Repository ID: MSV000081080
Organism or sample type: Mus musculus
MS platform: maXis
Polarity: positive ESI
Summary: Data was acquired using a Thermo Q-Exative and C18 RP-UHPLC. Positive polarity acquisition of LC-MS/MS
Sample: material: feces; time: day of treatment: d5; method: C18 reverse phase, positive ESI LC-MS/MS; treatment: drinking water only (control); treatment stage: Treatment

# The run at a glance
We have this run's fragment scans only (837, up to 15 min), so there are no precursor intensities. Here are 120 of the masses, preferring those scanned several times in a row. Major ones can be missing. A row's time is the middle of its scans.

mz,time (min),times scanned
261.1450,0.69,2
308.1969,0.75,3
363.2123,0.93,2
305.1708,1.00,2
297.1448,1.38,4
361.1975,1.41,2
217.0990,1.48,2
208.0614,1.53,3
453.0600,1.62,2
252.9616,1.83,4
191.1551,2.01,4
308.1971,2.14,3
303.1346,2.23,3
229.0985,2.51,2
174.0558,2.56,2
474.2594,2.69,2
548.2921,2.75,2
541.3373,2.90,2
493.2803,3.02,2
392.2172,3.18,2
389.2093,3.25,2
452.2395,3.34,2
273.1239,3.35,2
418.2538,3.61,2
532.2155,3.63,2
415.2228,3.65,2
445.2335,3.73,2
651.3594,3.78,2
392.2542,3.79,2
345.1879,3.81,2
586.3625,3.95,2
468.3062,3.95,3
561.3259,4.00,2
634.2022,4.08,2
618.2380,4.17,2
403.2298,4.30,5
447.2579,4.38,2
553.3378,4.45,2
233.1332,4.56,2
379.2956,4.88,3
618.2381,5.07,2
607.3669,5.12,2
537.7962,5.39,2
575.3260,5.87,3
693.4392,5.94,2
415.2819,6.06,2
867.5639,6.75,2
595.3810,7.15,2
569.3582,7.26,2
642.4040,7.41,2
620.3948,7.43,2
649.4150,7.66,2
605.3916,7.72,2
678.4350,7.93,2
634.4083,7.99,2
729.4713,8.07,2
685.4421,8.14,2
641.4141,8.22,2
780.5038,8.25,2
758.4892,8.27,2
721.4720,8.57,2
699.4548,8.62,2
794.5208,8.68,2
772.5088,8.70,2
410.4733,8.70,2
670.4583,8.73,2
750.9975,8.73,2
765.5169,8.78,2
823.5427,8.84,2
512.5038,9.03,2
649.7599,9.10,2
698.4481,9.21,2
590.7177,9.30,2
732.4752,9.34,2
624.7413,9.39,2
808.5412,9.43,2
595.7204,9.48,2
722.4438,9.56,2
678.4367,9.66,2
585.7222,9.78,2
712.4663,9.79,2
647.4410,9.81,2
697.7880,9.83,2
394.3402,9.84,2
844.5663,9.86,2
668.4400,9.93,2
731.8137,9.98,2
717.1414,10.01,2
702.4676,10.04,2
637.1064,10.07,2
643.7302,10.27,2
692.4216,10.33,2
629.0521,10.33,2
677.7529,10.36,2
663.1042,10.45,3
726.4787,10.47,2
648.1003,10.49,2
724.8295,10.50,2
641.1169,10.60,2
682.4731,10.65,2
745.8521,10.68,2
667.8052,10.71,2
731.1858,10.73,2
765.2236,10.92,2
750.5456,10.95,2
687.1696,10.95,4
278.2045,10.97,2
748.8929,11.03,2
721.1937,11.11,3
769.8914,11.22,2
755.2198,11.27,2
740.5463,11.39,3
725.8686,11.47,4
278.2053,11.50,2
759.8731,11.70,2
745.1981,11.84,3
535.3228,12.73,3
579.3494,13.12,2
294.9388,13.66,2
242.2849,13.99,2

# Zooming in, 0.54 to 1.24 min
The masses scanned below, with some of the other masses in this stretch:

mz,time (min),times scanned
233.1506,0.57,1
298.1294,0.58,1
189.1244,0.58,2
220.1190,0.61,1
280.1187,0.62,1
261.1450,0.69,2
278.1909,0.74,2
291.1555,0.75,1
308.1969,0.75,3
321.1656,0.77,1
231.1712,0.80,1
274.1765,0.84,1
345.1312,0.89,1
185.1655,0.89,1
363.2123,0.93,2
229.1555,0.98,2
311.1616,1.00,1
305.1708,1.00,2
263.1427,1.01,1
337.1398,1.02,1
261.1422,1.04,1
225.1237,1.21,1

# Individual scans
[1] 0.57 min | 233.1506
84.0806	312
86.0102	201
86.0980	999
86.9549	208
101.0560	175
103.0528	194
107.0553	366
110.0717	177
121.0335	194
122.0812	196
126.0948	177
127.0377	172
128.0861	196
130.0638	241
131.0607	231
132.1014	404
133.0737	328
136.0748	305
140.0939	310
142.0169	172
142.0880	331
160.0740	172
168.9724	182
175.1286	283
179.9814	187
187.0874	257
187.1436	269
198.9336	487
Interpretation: Tentative composition C10H21N2O4+. This scan alone may not settle the call. Much of the strong signal is not assigned to this ion.

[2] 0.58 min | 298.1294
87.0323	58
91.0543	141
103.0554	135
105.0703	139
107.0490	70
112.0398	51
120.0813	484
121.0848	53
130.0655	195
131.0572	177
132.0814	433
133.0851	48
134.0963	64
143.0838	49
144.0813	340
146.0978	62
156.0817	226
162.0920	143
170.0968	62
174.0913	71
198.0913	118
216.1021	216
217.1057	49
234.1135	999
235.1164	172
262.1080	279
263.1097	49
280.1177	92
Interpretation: Ion C14H20NO6+, likely [M+H]+ of C14H19NO6; structure open. Class: Carboxylic acids and derivatives.
Fragment ions:
91.0543 = C7H7+
105.0703 = C8H9+ loss of C6H11NO6
107.0490 = C7H7O+ loss of C7H13NO5
112.0398 = C5H6NO2+ loss of C9H14O4
120.0813 = C8H10N+ loss of C6H10O6
130.0655 = C9H8N+ loss of C5H12O6
132.0814 = C9H10N+ loss of C5H10O6
134.0963 = C9H12N+ loss of C5H8O6
144.0813 = C10H10N+ loss of C4H10O6
156.0817 = C11H10N+
162.0920 = C10H12NO+ loss of C4H8O5
170.0968 = C12H12N+
174.0913 = C11H12NO+ loss of C3H8O5
198.0913 = C13H12NO+
216.1021 = C13H14NO2+
234.1135 = C13H16NO3+ loss of CH2O2 + H2O
262.1080 = C14H16NO4+ loss of 2 H2O
280.1177 = C14H18NO5+ loss of H2O
Ranked candidates for C14H19NO6 [M+H]+:
O=C(O)C(Cc1ccccc1)NCC1(O)OCC(O)C1O, p=0.28
O=CC(NC(Cc1ccccc1)C(=O)O)C(O)C(O)CO (in silico), p=0.05
O=C(O)C(Cc1ccccc1)N=CC(O)C(O)C(O)CO (in silico), p=0.03
none of these, p=0.64

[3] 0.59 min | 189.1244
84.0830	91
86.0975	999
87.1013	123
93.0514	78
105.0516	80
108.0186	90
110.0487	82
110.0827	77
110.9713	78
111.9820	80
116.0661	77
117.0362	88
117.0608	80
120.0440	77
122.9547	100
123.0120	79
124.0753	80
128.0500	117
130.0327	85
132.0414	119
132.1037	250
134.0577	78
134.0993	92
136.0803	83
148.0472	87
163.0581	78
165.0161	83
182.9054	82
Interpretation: Tentative composition C8H17N2O3+. Class: Carboxylic acids and derivatives.
Fragment ions:
86.0975 = C5H12N+ loss of C3H5NO3
124.0753 = C7H10NO+
Ranked candidates for C8H16N2O3 [M+H]+:
Gly-Leu, CC(C)CC(NC(=O)CN)C(=O)O, p=0.16
none of these, p=0.84

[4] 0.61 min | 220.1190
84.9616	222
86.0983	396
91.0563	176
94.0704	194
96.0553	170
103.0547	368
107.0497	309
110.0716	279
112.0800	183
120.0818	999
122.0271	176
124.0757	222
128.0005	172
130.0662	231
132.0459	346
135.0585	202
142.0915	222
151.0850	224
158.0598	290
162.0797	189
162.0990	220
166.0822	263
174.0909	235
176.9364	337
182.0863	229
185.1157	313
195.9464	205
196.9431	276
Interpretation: Tentative composition C9H18NO5+. This scan alone may not settle the call. Much of the strong signal is not assigned to this ion.

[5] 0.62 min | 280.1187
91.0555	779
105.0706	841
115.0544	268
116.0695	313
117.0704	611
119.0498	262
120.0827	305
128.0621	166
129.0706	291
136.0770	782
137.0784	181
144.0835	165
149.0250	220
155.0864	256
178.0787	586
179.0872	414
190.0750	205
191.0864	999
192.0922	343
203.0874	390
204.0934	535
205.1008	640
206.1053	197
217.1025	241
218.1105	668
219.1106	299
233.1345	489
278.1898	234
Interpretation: Tentative composition C14H18NO5+. This scan alone may not settle the call. Much of the strong signal is not assigned to this ion.

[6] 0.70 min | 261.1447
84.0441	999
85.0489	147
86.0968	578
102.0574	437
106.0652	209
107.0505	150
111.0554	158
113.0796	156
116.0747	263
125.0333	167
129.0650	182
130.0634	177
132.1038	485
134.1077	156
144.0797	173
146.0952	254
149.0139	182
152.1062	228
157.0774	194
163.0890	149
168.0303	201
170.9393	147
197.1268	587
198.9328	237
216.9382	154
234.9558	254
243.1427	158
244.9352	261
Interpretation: Tentative composition C11H21N2O5+.

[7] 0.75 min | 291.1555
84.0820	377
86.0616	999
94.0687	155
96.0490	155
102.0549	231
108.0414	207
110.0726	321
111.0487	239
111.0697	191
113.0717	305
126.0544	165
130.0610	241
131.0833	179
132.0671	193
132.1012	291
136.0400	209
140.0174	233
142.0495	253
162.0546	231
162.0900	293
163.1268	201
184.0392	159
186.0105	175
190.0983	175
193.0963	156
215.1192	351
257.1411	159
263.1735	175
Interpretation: Low-mass fragments fit 142.0495 C6H8NO3+, 113.0717 C5H9N2O+, 102.0549 C4H8NO2+. Formula: undetermined. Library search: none.

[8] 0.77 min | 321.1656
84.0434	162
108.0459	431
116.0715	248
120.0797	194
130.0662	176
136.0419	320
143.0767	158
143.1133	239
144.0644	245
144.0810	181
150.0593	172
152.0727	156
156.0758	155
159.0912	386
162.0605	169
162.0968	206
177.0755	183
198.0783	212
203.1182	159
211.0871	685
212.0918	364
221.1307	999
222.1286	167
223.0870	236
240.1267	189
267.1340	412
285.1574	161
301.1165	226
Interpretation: Mass differences fit 3 H2O to 267.1340. Low-mass fragments fit 130.0662 C9H8N+, 116.0715 C5H10NO2+. Formula: undetermined. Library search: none.

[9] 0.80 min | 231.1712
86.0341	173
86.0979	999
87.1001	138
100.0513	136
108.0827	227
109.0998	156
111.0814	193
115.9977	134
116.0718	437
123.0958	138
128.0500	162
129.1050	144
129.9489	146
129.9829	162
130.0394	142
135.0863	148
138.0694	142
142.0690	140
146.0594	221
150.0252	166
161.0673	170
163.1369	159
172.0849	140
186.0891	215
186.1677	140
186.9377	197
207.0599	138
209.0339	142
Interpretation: Tentative composition C11H23N2O3+. This scan alone may not settle the call. Much of the strong signal is not assigned to this ion.

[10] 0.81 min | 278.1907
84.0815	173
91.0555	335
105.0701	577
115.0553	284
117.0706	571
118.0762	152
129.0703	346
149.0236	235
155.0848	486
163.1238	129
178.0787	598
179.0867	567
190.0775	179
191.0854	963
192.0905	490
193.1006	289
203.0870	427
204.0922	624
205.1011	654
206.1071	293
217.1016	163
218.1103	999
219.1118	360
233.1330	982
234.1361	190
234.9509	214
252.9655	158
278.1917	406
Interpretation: Composition C20H24N+; not identified further. Class: Dibenzocycloheptenes.
Fragment ions:
84.0815 = C5H10N+ loss of C15H14
105.0701 = C8H9+ loss of C12H15N
115.0553 = C9H7+ loss of C11H17N
117.0706 = C9H9+ loss of C11H15N
129.0703 = C10H9+ loss of C10H15N
155.0848 = C12H11+ loss of C8H13N
178.0787 = C14H10+•
179.0867 = C14H11+ loss of C6H13N
190.0775 = C15H10+•
191.0854 = C15H11+ loss of C5H13N
193.1006 = C15H13+ loss of C5H11N
205.1011 = C16H13+ loss of C4H11N
218.1103 = C17H14+•
233.1330 = C18H17+ loss of C2H7N
278.1917 = precursor

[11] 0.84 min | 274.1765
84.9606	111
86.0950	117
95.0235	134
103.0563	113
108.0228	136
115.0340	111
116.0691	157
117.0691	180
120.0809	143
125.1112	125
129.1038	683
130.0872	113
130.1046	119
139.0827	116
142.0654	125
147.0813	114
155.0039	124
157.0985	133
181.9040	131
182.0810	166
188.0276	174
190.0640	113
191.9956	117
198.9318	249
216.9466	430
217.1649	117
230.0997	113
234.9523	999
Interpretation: Low-mass fragments fit 130.0872 C6H12NO2+, 120.0809 C8H10N+. Formula: undetermined. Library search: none.

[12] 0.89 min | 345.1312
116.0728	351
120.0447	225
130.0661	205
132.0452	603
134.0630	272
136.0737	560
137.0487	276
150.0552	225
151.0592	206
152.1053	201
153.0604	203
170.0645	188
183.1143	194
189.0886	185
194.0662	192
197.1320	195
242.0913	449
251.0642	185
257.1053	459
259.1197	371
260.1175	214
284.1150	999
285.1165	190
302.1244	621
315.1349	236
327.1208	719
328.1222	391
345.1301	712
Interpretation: Mass differences fit H2O to 327.1208, HNCO to 302.1244. Low-mass fragments fit 130.0661 C9H8N+. Formula: undetermined. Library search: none.

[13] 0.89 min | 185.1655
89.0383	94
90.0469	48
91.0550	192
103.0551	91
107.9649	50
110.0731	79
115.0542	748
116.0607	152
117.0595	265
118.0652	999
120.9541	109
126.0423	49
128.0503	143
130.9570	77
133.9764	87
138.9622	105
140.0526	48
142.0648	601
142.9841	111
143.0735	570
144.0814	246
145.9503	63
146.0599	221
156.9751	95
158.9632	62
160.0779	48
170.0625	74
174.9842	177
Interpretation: Formula: undetermined. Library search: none.

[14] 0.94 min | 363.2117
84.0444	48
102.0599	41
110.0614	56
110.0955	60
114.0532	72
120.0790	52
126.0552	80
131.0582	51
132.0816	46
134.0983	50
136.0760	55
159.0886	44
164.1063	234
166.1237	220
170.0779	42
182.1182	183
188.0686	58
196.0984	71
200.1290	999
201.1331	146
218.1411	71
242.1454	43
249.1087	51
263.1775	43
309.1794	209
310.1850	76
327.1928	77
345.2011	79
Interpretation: Tentative composition C16H31N2O7+.
Fragment ions:
84.0444 = C4H6NO+
126.0552 = C6H8NO2+
132.0816 = C9H10N+
136.0760 = C8H10NO+
164.1063 = C10H14NO+
166.1237 = C10H16NO+ loss of C6H15NO6
182.1182 = C10H16NO2+ loss of C6H15NO5
200.1290 = C10H18NO3+ loss of C6H13NO4
249.1087 = C9H17N2O6+ loss of C7H14O
327.1928 = C16H27N2O5+ loss of 2 H2O
345.2011 = C16H29N2O6+ loss of H2O
Ranked candidates for C16H30N2O7 [M+H]+:
CC(C)C(NC(=O)C(NCC1(O)OCCC(O)C1O)C(C)C)C(=O)O (in silico), p=0.17
none of these, p=0.83

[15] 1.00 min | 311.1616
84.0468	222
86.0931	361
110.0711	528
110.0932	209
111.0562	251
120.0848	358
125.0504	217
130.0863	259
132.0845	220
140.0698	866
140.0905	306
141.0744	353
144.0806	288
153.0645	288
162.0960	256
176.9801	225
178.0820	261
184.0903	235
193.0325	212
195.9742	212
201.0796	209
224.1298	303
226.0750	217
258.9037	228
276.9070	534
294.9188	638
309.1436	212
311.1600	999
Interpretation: Low-mass fragments fit 144.0806 C10H10N+, 111.0562 C5H7N2O+, 110.0711 C5H8N3+. Formula: undetermined. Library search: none.

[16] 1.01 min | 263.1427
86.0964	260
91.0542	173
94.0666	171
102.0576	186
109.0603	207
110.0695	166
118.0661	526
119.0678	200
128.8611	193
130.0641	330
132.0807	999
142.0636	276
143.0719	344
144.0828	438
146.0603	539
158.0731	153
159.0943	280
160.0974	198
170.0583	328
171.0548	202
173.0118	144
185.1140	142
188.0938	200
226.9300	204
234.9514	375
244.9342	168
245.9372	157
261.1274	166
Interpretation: Low-mass fragments fit 160.0974 C7H14NO3+, 91.0542 C7H7+, 86.0964 C5H12N+. Formula: undetermined. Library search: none.

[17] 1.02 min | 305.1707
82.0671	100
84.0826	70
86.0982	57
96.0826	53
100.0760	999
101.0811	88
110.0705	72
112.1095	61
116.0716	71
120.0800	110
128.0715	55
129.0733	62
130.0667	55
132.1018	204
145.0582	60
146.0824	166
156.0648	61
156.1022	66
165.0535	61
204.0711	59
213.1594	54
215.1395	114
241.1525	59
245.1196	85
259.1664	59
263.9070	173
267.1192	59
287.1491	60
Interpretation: Tentative composition C13H25N2O6+.
Fragment ions:
100.0760 = C5H10NO+
116.0716 = C5H10NO2+ loss of C8H15NO4
120.0800 = C8H10N+
128.0715 = C6H10NO2+ loss of C7H15NO4
132.1018 = C6H14NO2+ loss of C7H11NO4
146.0824 = C6H12NO3+ loss of C7H13NO3
156.0648 = C7H10NO3+ loss of C6H15NO3
156.1022 = C8H14NO2+ loss of C5H11NO4
213.1594 = C11H21N2O2+ loss of C2H4O4
215.1395 = C10H19N2O3+ loss of C3H6O3
259.1664 = C12H23N2O4+ loss of CH2O2

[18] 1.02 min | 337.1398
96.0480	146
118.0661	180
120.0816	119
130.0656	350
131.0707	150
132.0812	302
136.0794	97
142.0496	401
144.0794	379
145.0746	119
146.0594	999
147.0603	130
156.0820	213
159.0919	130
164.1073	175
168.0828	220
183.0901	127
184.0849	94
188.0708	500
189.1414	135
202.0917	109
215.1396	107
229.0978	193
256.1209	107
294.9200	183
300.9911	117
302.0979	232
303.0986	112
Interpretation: Ion C16H21N2O6+, likely [M+H]+ of C16H20N2O6; structure open.
Fragment ions:
118.0661 = C8H8N+
120.0816 = C8H10N+
130.0656 = C9H8N+
132.0812 = C9H10N+
142.0496 = C6H8NO3+ loss of C10H13NO3
146.0594 = C9H8NO+ loss of C7H13NO5
159.0919 = C10H11N2+ loss of C6H10O6
164.1073 = C10H14NO+ loss of C6H7NO5
183.0901 = C9H13NO3+•
188.0708 = C11H10NO2+ loss of C5H11NO4
229.0978 = C13H13N2O2+ loss of C3H8O4
256.1209 = C15H16N2O2+•
Ranked candidates for C16H20N2O6 [M+H]+:
NC(Cc1cn(C2OCC(O)C(O)C2O)c2ccccc12)C(=O)O, p=0.20
O=C(O)C(Cc1c[nH]c2ccccc12)NC(=O)C(CO)(CO)CO (in silico), p=0.03
NC(Cc1c(C2OCC(O)C(O)C2O)[nH]c2ccccc12)C(=O)O, p=0.03
none of these, p=0.74

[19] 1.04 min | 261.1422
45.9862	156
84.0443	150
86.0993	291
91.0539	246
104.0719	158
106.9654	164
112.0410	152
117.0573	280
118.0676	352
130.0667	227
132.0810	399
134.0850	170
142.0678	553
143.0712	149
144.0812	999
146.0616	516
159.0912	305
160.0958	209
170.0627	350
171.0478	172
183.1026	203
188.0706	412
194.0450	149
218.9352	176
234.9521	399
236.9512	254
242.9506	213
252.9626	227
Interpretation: Low-mass fragments fit 159.0912 C10H11N2+, 144.0812 C10H10N+, 132.0810 C9H10N+, 91.0539 C7H7+. Formula: undetermined. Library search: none.

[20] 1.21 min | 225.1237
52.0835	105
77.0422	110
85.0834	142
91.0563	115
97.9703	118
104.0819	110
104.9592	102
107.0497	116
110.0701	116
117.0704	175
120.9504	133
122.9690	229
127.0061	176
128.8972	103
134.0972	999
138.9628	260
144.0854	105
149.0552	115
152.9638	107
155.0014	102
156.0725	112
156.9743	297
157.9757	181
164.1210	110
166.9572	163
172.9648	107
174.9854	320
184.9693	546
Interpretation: Tentative composition C11H17N2O3+. Much of the strong signal is not assigned to this ion.

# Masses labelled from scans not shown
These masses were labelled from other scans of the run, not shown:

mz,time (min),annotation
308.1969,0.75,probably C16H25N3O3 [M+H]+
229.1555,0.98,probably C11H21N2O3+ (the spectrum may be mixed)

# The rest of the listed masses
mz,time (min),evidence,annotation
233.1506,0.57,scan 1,tentatively C10H21N2O4+ (the spectrum may be mixed)
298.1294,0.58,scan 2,probably C14H19NO6 [M+H]+
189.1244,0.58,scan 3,tentatively C8H17N2O3+
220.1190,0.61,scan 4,tentatively C9H18NO5+ (the spectrum may be mixed)
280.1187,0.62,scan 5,tentatively C14H18NO5+ (the spectrum may be mixed)
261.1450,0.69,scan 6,tentatively C11H21N2O5+
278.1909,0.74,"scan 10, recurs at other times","C20H24N+ (perhaps background, or a peak's tail)"
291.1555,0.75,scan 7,not assigned
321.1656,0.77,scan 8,not assigned
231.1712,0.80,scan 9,tentatively C11H23N2O3+ (the spectrum may be mixed)
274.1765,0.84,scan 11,not assigned
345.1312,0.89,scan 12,not assigned
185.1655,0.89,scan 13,not assigned
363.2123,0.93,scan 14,tentatively C16H31N2O7+
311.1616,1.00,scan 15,not assigned
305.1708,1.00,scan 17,tentatively C13H25N2O6+
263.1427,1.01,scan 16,not assigned
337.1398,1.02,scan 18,probably C16H20N2O6 [M+H]+
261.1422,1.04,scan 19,not assigned
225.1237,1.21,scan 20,tentatively C11H17N2O3+ (the spectrum may be mixed)